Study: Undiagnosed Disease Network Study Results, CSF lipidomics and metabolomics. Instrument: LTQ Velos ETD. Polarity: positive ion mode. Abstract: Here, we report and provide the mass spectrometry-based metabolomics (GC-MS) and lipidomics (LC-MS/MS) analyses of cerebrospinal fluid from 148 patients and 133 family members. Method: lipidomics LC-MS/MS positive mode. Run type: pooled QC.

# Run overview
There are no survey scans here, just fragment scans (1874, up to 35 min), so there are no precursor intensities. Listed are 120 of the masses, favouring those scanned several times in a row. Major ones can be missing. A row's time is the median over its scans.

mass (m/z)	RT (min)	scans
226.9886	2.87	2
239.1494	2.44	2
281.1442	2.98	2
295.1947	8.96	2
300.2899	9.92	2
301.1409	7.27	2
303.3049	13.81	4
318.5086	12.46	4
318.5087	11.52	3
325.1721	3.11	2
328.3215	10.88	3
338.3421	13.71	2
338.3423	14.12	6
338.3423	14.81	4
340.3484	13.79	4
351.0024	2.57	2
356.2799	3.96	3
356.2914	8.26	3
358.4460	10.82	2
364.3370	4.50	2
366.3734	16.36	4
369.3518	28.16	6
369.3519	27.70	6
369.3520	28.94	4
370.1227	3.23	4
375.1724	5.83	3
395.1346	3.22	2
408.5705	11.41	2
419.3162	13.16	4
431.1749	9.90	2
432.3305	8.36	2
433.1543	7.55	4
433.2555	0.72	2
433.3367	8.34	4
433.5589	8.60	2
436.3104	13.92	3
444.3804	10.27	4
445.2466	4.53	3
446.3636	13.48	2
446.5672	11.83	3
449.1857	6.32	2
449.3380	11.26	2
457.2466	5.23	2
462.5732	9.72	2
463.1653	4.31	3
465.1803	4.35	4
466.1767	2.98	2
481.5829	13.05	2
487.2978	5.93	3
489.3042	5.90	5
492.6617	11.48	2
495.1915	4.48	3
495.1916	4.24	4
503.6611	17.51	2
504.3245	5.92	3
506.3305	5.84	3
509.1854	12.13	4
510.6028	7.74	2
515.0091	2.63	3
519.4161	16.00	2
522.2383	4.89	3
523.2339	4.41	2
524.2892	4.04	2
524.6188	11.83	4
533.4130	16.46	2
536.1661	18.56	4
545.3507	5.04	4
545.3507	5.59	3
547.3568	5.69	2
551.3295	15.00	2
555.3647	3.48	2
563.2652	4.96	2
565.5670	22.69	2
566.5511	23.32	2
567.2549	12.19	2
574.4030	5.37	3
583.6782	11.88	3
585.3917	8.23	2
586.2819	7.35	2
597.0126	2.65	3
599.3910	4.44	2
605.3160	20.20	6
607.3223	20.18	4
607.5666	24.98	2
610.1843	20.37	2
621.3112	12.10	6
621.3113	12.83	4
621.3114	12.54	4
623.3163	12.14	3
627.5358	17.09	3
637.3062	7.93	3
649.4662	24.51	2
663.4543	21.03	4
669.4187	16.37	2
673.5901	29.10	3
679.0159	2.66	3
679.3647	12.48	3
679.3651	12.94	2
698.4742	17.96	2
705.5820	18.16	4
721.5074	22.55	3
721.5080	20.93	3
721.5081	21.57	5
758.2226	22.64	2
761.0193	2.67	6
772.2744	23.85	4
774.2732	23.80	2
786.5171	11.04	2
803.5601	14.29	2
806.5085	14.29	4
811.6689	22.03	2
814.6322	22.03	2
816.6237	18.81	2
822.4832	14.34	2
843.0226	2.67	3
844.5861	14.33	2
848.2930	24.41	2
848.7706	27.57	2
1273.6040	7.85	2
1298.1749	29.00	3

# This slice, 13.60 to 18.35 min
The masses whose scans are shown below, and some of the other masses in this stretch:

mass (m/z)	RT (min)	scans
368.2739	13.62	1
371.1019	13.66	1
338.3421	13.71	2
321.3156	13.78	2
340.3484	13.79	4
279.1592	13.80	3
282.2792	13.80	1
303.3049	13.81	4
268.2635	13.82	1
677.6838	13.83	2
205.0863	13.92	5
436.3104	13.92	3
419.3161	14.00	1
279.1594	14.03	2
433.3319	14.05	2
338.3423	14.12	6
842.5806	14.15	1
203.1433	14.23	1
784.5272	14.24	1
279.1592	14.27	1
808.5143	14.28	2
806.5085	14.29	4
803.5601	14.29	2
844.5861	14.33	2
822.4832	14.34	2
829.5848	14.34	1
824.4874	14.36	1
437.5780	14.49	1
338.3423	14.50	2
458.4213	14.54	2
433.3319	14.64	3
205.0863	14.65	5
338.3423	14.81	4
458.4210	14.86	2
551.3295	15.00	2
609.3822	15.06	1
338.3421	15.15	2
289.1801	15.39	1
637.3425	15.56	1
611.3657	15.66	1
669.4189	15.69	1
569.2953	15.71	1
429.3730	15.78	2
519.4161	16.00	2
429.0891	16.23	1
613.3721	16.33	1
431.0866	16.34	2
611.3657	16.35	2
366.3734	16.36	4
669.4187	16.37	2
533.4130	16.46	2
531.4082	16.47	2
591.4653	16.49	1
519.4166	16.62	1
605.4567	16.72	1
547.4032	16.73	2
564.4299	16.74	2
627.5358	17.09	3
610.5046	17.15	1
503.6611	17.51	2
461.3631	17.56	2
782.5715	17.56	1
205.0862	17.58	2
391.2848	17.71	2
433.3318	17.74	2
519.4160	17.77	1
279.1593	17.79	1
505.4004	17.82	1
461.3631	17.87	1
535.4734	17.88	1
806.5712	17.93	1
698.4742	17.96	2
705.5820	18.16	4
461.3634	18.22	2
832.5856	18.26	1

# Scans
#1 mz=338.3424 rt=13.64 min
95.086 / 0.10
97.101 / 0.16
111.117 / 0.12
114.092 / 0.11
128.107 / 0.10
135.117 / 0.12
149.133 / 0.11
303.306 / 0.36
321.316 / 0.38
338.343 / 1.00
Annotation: FA 22:1 amide, C22H43NO, [M+H]+ (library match). The chain is known only by its carbons and double bonds.
Peak formulas, by exact mass: 338.343 precursor; 321.316 C22H41O+ loss of NH3; 303.306 C22H39+ loss of H2O + NH3; 149.133 C11H17+; 135.117 C10H15+; 128.107 C7H14NO+; 114.092 C6H12NO+; 111.117 C8H15+; 97.101 C7H13+

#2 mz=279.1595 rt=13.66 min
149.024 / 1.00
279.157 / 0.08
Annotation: Ion C16H23O4+, likely [M+H]+ of C16H22O4; structure open. Confidence 0.96. Class: Benzene and substituted derivatives.
Structure candidates for C16H22O4 [M+H]+, most likely first: Dibutyl phthalate, CCCCOC(=O)c1ccccc1C(=O)OCCCC, p=0.35; Octyl hydrogen phthalate, CCCCCCCCOC(=O)c1ccccc1C(=O)O, p=0.06; Diisobutyl phthalate, CC(C)COC(=O)c1ccccc1C(=O)OCC(C)C, p=0.04; something else, p=0.55
Peak formulas, by exact mass: 279.157 precursor; 149.024 C8H5O3+

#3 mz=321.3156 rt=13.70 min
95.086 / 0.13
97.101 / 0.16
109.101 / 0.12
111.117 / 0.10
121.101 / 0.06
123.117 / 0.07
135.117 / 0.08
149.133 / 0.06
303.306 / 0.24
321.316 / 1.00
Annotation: Comes out with scan 1, and together they fit one molecule, C22H43NO, as [M+H]+ there and [M+H-NH3]+ here. The ion is then C22H41O+.
Peak formulas, by exact mass: 321.316 precursor; 303.306 C22H39+ loss of H2O; 149.133 C11H17+; 135.117 C10H15+; 123.117 C9H15+; 121.101 C9H13+; 111.117 C8H15+; 109.101 C8H13+; 97.101 C7H13+; 95.086 C7H11+

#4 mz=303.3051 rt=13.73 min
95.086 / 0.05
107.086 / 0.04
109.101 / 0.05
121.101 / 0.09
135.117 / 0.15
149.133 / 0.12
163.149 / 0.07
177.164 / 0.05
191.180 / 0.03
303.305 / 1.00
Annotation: Ion formula C22H39+; adduct and structure open. Possibly formed in the source. Confidence 1.00.
Peak formulas, by exact mass: 303.305 precursor; 191.180 C14H23+; 177.164 C13H21+; 163.149 C12H19+; 149.133 C11H17+; 135.117 C10H15+; 121.101 C9H13+; 109.101 C8H13+; 107.086 C8H11+; 95.086 C7H11+

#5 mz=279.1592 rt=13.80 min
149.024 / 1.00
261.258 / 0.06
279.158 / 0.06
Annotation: [M+H]+ of C16H22O4; a weak lead is Dibutyl phthalate, CCCCOC(=O)c1ccccc1C(=O)OCCCC or something close to it. Confidence 0.51.
Peak formulas, by exact mass: 279.158 precursor; 149.024 C8H5O3+

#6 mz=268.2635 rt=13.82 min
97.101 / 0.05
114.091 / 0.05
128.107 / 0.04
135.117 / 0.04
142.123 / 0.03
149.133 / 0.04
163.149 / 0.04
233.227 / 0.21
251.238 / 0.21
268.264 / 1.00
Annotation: Ion formula C17H34NO+; adduct and structure open. Confidence 0.97.
Peak formulas, by exact mass: 268.264 precursor; 251.238 C17H31O+ loss of NH3; 233.227 C17H29+ loss of H2O + NH3; 142.123 C8H16NO+; 135.117 C10H15+; 128.107 C7H14NO+; 114.091 C6H12NO+; 97.101 C7H13+

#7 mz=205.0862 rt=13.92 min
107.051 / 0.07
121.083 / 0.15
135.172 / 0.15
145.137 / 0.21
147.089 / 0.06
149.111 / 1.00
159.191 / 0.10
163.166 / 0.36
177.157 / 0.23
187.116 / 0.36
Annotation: Ion formula C12H13O3+; adduct and structure open. This scan alone may not settle the call. Much of the strong signal is not assigned to this ion.

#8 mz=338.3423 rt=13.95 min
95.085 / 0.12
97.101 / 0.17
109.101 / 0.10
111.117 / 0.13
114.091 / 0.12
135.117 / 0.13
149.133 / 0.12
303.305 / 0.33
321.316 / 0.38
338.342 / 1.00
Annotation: Lipid FA 22:1 amide (C22H43NO, [M+H]+), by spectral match.
Peak formulas, by exact mass: 338.342 precursor; 321.316 C22H41O+ loss of NH3; 303.305 C22H39+ loss of H2O + NH3; 149.133 C11H17+; 135.117 C10H15+; 114.091 C6H12NO+; 111.117 C8H15+; 109.101 C8H13+; 97.101 C7H13+

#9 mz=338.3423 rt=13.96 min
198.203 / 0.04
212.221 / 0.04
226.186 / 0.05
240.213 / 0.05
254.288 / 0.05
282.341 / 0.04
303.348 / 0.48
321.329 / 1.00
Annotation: Ion formula C22H44NO+; adduct and structure open. This scan alone may not settle the call. Much of the strong signal is not assigned to this ion.

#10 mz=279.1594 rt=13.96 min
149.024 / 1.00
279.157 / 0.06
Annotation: [M+H]+ of C16H22O4; a weak lead is Dibutyl phthalate, CCCCOC(=O)c1ccccc1C(=O)OCCCC or something close to it. Confidence 0.52. Class: Benzene and substituted derivatives.
Peak formulas, by exact mass: 279.157 precursor; 149.024 C8H5O3+

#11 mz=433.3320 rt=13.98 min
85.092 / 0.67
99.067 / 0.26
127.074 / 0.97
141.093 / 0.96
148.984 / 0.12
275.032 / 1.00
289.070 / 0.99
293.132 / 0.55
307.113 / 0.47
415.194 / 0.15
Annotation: Ion formula probably C27H45O4+. This scan alone may not settle the call. Much of the strong signal is not assigned to this ion.

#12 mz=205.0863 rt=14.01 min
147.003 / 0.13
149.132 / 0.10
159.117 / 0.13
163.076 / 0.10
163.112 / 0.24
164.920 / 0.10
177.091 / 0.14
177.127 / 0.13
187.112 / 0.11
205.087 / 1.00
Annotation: Ion formula C12H13O3+; adduct and structure open. This scan alone may not settle the call.

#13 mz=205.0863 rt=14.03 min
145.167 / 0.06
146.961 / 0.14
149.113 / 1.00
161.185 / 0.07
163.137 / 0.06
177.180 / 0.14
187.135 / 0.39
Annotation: Ion formula C12H13O3+; adduct and structure open. This scan alone may not settle the call. Much of the strong signal is not assigned to this ion.

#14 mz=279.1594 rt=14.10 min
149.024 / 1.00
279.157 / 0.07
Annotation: [M+H]+ of C16H22O4; a weak lead is Dibutyl phthalate, CCCCOC(=O)c1ccccc1C(=O)OCCCC or something close to it. Confidence 0.52.
Peak formulas, by exact mass: 279.157 precursor; 149.024 C8H5O3+

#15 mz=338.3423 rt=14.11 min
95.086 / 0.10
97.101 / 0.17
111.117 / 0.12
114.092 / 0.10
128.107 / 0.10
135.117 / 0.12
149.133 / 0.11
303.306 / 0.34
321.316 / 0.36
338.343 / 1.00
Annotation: [M+H]+ of FA 22:1 amide, C22H43NO; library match, given at the level the spectrum supports.
Peak formulas, by exact mass: 338.343 precursor; 321.316 C22H41O+ loss of NH3; 303.306 C22H39+ loss of H2O + NH3; 149.133 C11H17+; 135.117 C10H15+; 128.107 C7H14NO+; 114.092 C6H12NO+; 111.117 C8H15+; 97.101 C7H13+

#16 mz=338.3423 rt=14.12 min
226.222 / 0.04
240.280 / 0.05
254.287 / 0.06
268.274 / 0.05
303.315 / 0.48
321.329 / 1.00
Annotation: Ion formula C22H44NO+; adduct and structure open. This scan alone may not settle the call. Much of the strong signal is not assigned to this ion.

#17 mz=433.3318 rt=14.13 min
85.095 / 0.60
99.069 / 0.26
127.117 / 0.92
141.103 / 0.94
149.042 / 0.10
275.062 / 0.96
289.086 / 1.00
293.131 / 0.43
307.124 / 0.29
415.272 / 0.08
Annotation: Ion formula probably C27H45O4+. This scan alone may not settle the call. Much of the strong signal is not assigned to this ion.

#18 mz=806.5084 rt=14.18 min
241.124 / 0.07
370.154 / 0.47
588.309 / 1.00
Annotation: Ion C48H69N3NaO6+, likely [M+Na]+ of C48H69N3O6; structure open. This scan alone may not settle the call. Confidence 0.75.
Peak formulas, by exact mass: 370.154 C21H21N3NaO2+; 241.124 C16H17O2+

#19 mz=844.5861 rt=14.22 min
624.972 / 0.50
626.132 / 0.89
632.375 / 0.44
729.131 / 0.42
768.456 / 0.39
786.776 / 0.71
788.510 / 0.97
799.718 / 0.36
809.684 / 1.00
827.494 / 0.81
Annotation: Ion formula probably C49H83NO8P+. Much of the strong signal is not assigned to this ion.

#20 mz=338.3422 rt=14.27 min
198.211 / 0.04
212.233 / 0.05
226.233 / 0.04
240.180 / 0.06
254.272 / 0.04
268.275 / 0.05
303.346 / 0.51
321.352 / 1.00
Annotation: Ion formula C22H44NO+; adduct and structure open. This scan alone may not settle the call. Much of the strong signal is not assigned to this ion.

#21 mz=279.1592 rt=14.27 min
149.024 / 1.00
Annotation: Ion C16H23O4+, likely [M+H]+ of C16H22O4; structure open. Confidence 0.86.
Structure candidates for C16H22O4 [M+H]+, most likely first: Dibutyl phthalate, CCCCOC(=O)c1ccccc1C(=O)OCCCC, p=0.30; Octyl hydrogen phthalate, CCCCCCCCOC(=O)c1ccccc1C(=O)O, p=0.04; Diisobutyl phthalate, CC(C)COC(=O)c1ccccc1C(=O)OCC(C)C, p=0.04; something else, p=0.62
Peak formulas, by exact mass: 149.024 C8H5O3+

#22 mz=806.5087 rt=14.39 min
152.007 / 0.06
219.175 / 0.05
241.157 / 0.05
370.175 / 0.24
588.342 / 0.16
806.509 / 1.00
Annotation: [M+Na]+ of C48H69N3O6; a weak lead is CC(C)Cc1cc(Cn2c(=O)n(Cc3cc(CC(C)C)c(O)c(C(C)(C)C)c3)c(=O)n(Cc3cc(CC(C)C)c(O)c(C(C)(C)C)c3)c2=O)cc(C(C)(C)C)c1O or something close to it. Confidence 0.51.
Peak formulas, by exact mass: 806.509 precursor; 588.342 C33H47N3NaO5+; 370.175 C18H25N3NaO4+; 241.157 C15H22NaO+; 219.175 C15H23O+; 152.007 C3H3N3NaO3+

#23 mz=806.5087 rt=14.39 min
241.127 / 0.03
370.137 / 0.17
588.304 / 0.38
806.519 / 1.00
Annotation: Ion formula probably C48H69N3NaO6+. This scan alone may not settle the call.

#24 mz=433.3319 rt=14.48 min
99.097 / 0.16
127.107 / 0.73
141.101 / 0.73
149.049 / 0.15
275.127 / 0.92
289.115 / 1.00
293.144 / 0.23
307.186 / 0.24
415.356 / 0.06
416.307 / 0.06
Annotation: Ion formula probably C27H45O4+. This scan alone may not settle the call. Much of the strong signal is not assigned to this ion.

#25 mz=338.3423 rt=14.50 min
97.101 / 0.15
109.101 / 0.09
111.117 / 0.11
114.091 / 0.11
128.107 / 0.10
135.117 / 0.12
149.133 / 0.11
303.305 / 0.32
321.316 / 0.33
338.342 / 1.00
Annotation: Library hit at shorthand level: FA 22:1 amide | C22H43NO | [M+H]+.
Peak formulas, by exact mass: 338.342 precursor; 321.316 C22H41O+ loss of NH3; 303.305 C22H39+ loss of H2O + NH3; 149.133 C11H17+; 135.117 C10H15+; 128.107 C7H14NO+; 114.091 C6H12NO+; 111.117 C8H15+; 109.101 C8H13+; 97.101 C7H13+

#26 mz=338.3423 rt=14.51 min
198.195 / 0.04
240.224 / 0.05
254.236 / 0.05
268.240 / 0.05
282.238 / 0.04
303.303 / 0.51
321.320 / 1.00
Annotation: Ion formula C22H44NO+; adduct and structure open. This scan alone may not settle the call.

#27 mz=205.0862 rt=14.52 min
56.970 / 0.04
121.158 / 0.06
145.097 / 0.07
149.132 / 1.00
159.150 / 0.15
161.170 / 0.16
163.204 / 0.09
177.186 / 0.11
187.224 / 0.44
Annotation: Ion formula probably C12H13O3+. This scan alone may not settle the call. Much of the strong signal is not assigned to this ion.

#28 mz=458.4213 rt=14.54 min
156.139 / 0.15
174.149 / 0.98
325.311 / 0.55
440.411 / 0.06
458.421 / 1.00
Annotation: Ion C27H56NO4+, likely [M+H]+ of C27H55NO4; structure open. Confidence 0.94.
Structure candidates for C27H55NO4 [M+H]+, most likely first: CCCCCCCCCCCCCCCCCC(=O)OC(C)CN(CC(C)O)CC(C)O (in silico), p=0.10; something else, p=0.90
Peak formulas, by exact mass: 458.421 precursor; 440.411 C27H54NO3+ loss of H2O; 325.311 C21H41O2+; 174.149 C9H20NO2+; 156.139 C9H18NO+

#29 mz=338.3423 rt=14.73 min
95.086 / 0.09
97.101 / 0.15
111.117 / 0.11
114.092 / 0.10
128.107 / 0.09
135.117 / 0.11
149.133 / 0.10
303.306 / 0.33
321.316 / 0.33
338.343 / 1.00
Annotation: FA 22:1 amide, C22H43NO, [M+H]+ (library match).
Peak formulas, by exact mass: 338.343 precursor; 321.316 C22H41O+ loss of NH3; 303.306 C22H39+ loss of H2O + NH3; 149.133 C11H17+; 135.117 C10H15+; 128.107 C7H14NO+; 114.092 C6H12NO+; 111.117 C8H15+; 97.101 C7H13+

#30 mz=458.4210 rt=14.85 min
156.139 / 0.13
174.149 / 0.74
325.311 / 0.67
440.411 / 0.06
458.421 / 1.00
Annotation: Ion C27H56NO4+, likely [M+H]+ of C27H55NO4; structure open. Confidence 0.94. Class: Fatty Acyls.
Structure candidates for C27H55NO4 [M+H]+, most likely first: CCCCCCCCCCCCCCCCCC(=O)OC(C)CN(CC(C)O)CC(C)O (in silico), p=0.10; something else, p=0.90
Peak formulas, by exact mass: 458.421 precursor; 440.411 C27H54NO3+ loss of H2O; 325.311 C21H41O2+; 174.149 C9H20NO2+; 156.139 C9H18NO+

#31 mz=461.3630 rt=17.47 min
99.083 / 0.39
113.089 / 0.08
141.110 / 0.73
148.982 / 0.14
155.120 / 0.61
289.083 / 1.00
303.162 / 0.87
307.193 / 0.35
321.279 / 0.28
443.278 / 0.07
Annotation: Ion formula C29H49O4+; adduct and structure open. This scan alone may not settle the call. Much of the strong signal is not assigned to this ion.

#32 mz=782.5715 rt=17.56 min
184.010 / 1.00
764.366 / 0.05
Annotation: Ion formula C44H81NO8P+; adduct and structure open. This scan alone may not settle the call.

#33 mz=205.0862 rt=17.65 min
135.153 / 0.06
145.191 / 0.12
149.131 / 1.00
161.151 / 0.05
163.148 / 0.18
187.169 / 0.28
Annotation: Ion formula probably C12H13O3+. This scan alone may not settle the call. Much of the strong signal is not assigned to this ion.

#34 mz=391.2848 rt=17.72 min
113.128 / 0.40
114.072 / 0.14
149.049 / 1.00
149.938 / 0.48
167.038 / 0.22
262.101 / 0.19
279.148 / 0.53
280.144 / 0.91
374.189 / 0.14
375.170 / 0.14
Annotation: Ion formula C24H39O4+; adduct and structure open. This scan alone may not settle the call. Much of the strong signal is not assigned to this ion.

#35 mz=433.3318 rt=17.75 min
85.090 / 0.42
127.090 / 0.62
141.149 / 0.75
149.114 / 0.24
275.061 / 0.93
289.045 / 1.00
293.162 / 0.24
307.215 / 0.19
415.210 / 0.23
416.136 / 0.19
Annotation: Ion formula probably C27H45O4+. This scan alone may not settle the call. Much of the strong signal is not assigned to this ion.

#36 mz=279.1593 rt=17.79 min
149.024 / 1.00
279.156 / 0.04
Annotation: Ion C16H23O4+, likely [M+H]+ of C16H22O4; structure open. Confidence 0.85.
Structure candidates for C16H22O4 [M+H]+, most likely first: Dibutyl phthalate, CCCCOC(=O)c1ccccc1C(=O)OCCCC, p=0.30; Octyl hydrogen phthalate, CCCCCCCCOC(=O)c1ccccc1C(=O)O, p=0.06; Diisobutyl phthalate, CC(C)COC(=O)c1ccccc1C(=O)OCC(C)C, p=0.05; something else, p=0.59
Peak formulas, by exact mass: 149.024 C8H5O3+

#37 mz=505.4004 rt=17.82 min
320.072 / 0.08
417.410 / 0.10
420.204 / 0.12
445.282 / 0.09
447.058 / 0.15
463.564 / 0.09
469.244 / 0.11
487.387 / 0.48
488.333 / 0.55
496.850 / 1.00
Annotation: Ion formula probably C30H53N2O4+. This scan alone may not settle the call. Much of the strong signal is not assigned to this ion.

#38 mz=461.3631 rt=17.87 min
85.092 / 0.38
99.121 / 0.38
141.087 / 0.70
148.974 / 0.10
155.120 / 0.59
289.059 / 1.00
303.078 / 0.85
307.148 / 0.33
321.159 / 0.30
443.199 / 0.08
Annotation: Ion formula probably C29H49O4+. This scan alone may not settle the call. Much of the strong signal is not assigned to this ion.

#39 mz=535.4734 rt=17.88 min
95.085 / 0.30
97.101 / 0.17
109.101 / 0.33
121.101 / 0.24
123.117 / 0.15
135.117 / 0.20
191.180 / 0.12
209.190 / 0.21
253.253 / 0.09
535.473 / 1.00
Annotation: Ion formula probably C34H63O4+.
Peak formulas, by exact mass: 535.473 precursor; 253.253 C17H33O+; 209.190 C14H25O+; 191.180 C14H23+; 135.117 C10H15+; 123.117 C9H15+; 121.101 C9H13+; 109.101 C8H13+; 97.101 C7H13+; 95.085 C7H11+

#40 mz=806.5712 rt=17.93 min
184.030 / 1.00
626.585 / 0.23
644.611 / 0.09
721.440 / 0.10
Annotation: Ion formula probably C46H81NO8P+. This scan alone may not settle the call. Confidence 0.67.

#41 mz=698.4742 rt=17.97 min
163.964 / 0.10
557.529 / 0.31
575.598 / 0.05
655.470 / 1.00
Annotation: A weak lead: PE 31:1, C36H70NO8P, [M+Na]+. This scan alone may not settle the call. Confidence 0.69.
Peak formulas, by exact mass: 655.470 C35H69NaO7P+ loss of HNCO

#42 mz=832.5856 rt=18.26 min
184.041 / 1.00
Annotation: Ion formula C48H83NO8P+; adduct and structure open. This scan alone may not settle the call.

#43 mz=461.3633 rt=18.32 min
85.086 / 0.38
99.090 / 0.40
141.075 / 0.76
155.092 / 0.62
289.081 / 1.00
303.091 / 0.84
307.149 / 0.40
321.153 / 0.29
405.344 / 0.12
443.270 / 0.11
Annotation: Ion formula C29H49O4+; adduct and structure open. This scan alone may not settle the call. Much of the strong signal is not assigned to this ion.

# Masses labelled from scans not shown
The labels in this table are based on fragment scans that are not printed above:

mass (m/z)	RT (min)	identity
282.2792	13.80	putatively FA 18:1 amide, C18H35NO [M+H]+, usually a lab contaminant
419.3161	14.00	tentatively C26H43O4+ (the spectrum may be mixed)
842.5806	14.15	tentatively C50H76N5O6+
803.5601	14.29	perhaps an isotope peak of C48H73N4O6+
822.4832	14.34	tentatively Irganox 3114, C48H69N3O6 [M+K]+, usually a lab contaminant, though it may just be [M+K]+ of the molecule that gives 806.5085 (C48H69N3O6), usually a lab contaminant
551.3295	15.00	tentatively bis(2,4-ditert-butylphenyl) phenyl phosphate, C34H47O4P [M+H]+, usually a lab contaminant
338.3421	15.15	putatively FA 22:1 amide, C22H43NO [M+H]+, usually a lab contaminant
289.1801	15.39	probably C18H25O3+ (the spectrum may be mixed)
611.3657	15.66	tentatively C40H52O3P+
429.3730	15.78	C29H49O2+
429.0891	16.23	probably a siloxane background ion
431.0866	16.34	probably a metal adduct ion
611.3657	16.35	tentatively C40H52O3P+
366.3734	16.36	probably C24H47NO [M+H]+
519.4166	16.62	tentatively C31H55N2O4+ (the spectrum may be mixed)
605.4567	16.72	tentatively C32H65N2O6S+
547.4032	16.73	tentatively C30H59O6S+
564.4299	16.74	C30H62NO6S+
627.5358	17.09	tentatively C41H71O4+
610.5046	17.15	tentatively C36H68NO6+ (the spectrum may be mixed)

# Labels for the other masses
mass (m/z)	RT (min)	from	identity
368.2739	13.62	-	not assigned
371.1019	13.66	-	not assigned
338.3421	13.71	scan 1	putatively FA 22:1 amide, C22H43NO [M+H]+, usually a lab contaminant
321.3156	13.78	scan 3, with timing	probably [M+H-NH3]+ of the molecule that gives 338.3421 (putatively FA 22:1 amide), usually a lab contaminant
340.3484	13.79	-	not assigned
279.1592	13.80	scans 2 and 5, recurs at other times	tentatively Dibutyl phthalate or an isomer, C16H22O4 [M+H]+, usually a lab contaminant (perhaps background, or a peak's tail)
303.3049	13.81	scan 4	C22H39+
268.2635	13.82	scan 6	C17H34NO+
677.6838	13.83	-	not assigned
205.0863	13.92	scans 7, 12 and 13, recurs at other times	probably C12H13O3+ (the spectrum may be mixed) (perhaps background, or a peak's tail)
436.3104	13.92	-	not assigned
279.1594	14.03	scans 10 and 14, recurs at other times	tentatively Dibutyl phthalate or an isomer, C16H22O4 [M+H]+, usually a lab contaminant (perhaps background, or a peak's tail)
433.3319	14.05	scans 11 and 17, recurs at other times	tentatively C27H45O4+ (the spectrum may be mixed) (perhaps background, or a peak's tail)
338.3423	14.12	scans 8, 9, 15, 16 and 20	putatively FA 22:1 amide, C22H43NO [M+H]+, usually a lab contaminant
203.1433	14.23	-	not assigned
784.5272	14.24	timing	probably [M+H]+ of the molecule that gives 806.5085 (C48H69N3O6), usually a lab contaminant
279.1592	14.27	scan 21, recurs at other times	probably C16H22O4 [M+H]+ (perhaps background, or a peak's tail)
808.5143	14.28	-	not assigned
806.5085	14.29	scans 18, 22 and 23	tentatively CC(C)Cc1cc(Cn2c(=O)n(Cc3cc(CC(C)C)c(O)c(C(C)(C)C)c3)c(=O)n(Cc3cc(CC(C)C)c(O)c(C(C)(C)C)c3)c2=O)cc(C(C)(C)C)c1O or an isomer, C48H69N3O6 [M+Na]+, usually a lab contaminant
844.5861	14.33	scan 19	tentatively C49H83NO8P+ (the spectrum may be mixed)
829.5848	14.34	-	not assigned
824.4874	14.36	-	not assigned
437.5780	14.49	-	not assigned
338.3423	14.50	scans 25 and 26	putatively FA 22:1 amide, C22H43NO [M+H]+, usually a lab contaminant
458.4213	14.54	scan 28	probably C27H55NO4 [M+H]+
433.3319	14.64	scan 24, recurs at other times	tentatively C27H45O4+ (the spectrum may be mixed) (perhaps background, or a peak's tail)
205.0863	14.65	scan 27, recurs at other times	tentatively C12H13O3+ (the spectrum may be mixed) (perhaps background, or a peak's tail)
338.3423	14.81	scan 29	putatively FA 22:1 amide, C22H43NO [M+H]+, usually a lab contaminant
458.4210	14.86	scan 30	probably C27H55NO4 [M+H]+
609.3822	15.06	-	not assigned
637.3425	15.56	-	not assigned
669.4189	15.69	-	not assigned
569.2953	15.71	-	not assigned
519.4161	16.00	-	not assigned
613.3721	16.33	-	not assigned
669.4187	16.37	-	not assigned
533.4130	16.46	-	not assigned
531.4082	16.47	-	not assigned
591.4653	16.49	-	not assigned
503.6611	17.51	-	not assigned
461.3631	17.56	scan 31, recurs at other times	probably C29H49O4+ (the spectrum may be mixed) (perhaps background, or a peak's tail)
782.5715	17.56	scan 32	probably C44H81NO8P+
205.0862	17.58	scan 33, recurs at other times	tentatively C12H13O3+ (the spectrum may be mixed) (perhaps background, or a peak's tail)
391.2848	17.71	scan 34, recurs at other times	probably C24H39O4+ (the spectrum may be mixed) (perhaps background, or a peak's tail)
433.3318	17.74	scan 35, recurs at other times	tentatively C27H45O4+ (the spectrum may be mixed) (perhaps background, or a peak's tail)
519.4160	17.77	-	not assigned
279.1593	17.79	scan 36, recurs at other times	probably C16H22O4 [M+H]+ (perhaps background, or a peak's tail)
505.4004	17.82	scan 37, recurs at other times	tentatively C30H53N2O4+ (the spectrum may be mixed) (perhaps background, or a peak's tail)
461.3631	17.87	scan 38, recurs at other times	tentatively C29H49O4+ (the spectrum may be mixed) (perhaps background, or a peak's tail)
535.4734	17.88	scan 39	tentatively C34H63O4+
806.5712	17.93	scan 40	tentatively C46H81NO8P+
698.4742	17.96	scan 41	tentatively PE 31:1, C36H70NO8P [M+Na]+
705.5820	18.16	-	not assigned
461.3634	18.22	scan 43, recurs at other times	probably C29H49O4+ (the spectrum may be mixed) (perhaps background, or a peak's tail)
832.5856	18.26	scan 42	probably C48H83NO8P+

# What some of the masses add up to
- At 13.71 min, 2 masses probably come from one molecule, putatively FA 22:1 amide (C22H43NO), usually a lab contaminant: 338.3421 [M+H]+ and 321.3156 [M+H-NH3]+.
- At 14.29 min, 2 masses probably come from one molecule, tentatively CC(C)Cc1cc(Cn2c(=O)n(Cc3cc(CC(C)C)c(O)c(C(C)(C)C)c3)c(=O)n(Cc3cc(CC(C)C)c(O)c(C(C)(C)C)c3)c2=O)cc(C(C)(C)C)c1O or an isomer (C48H69N3O6), usually a lab contaminant: 806.5085 [M+Na]+ and 784.5272 [M+H]+.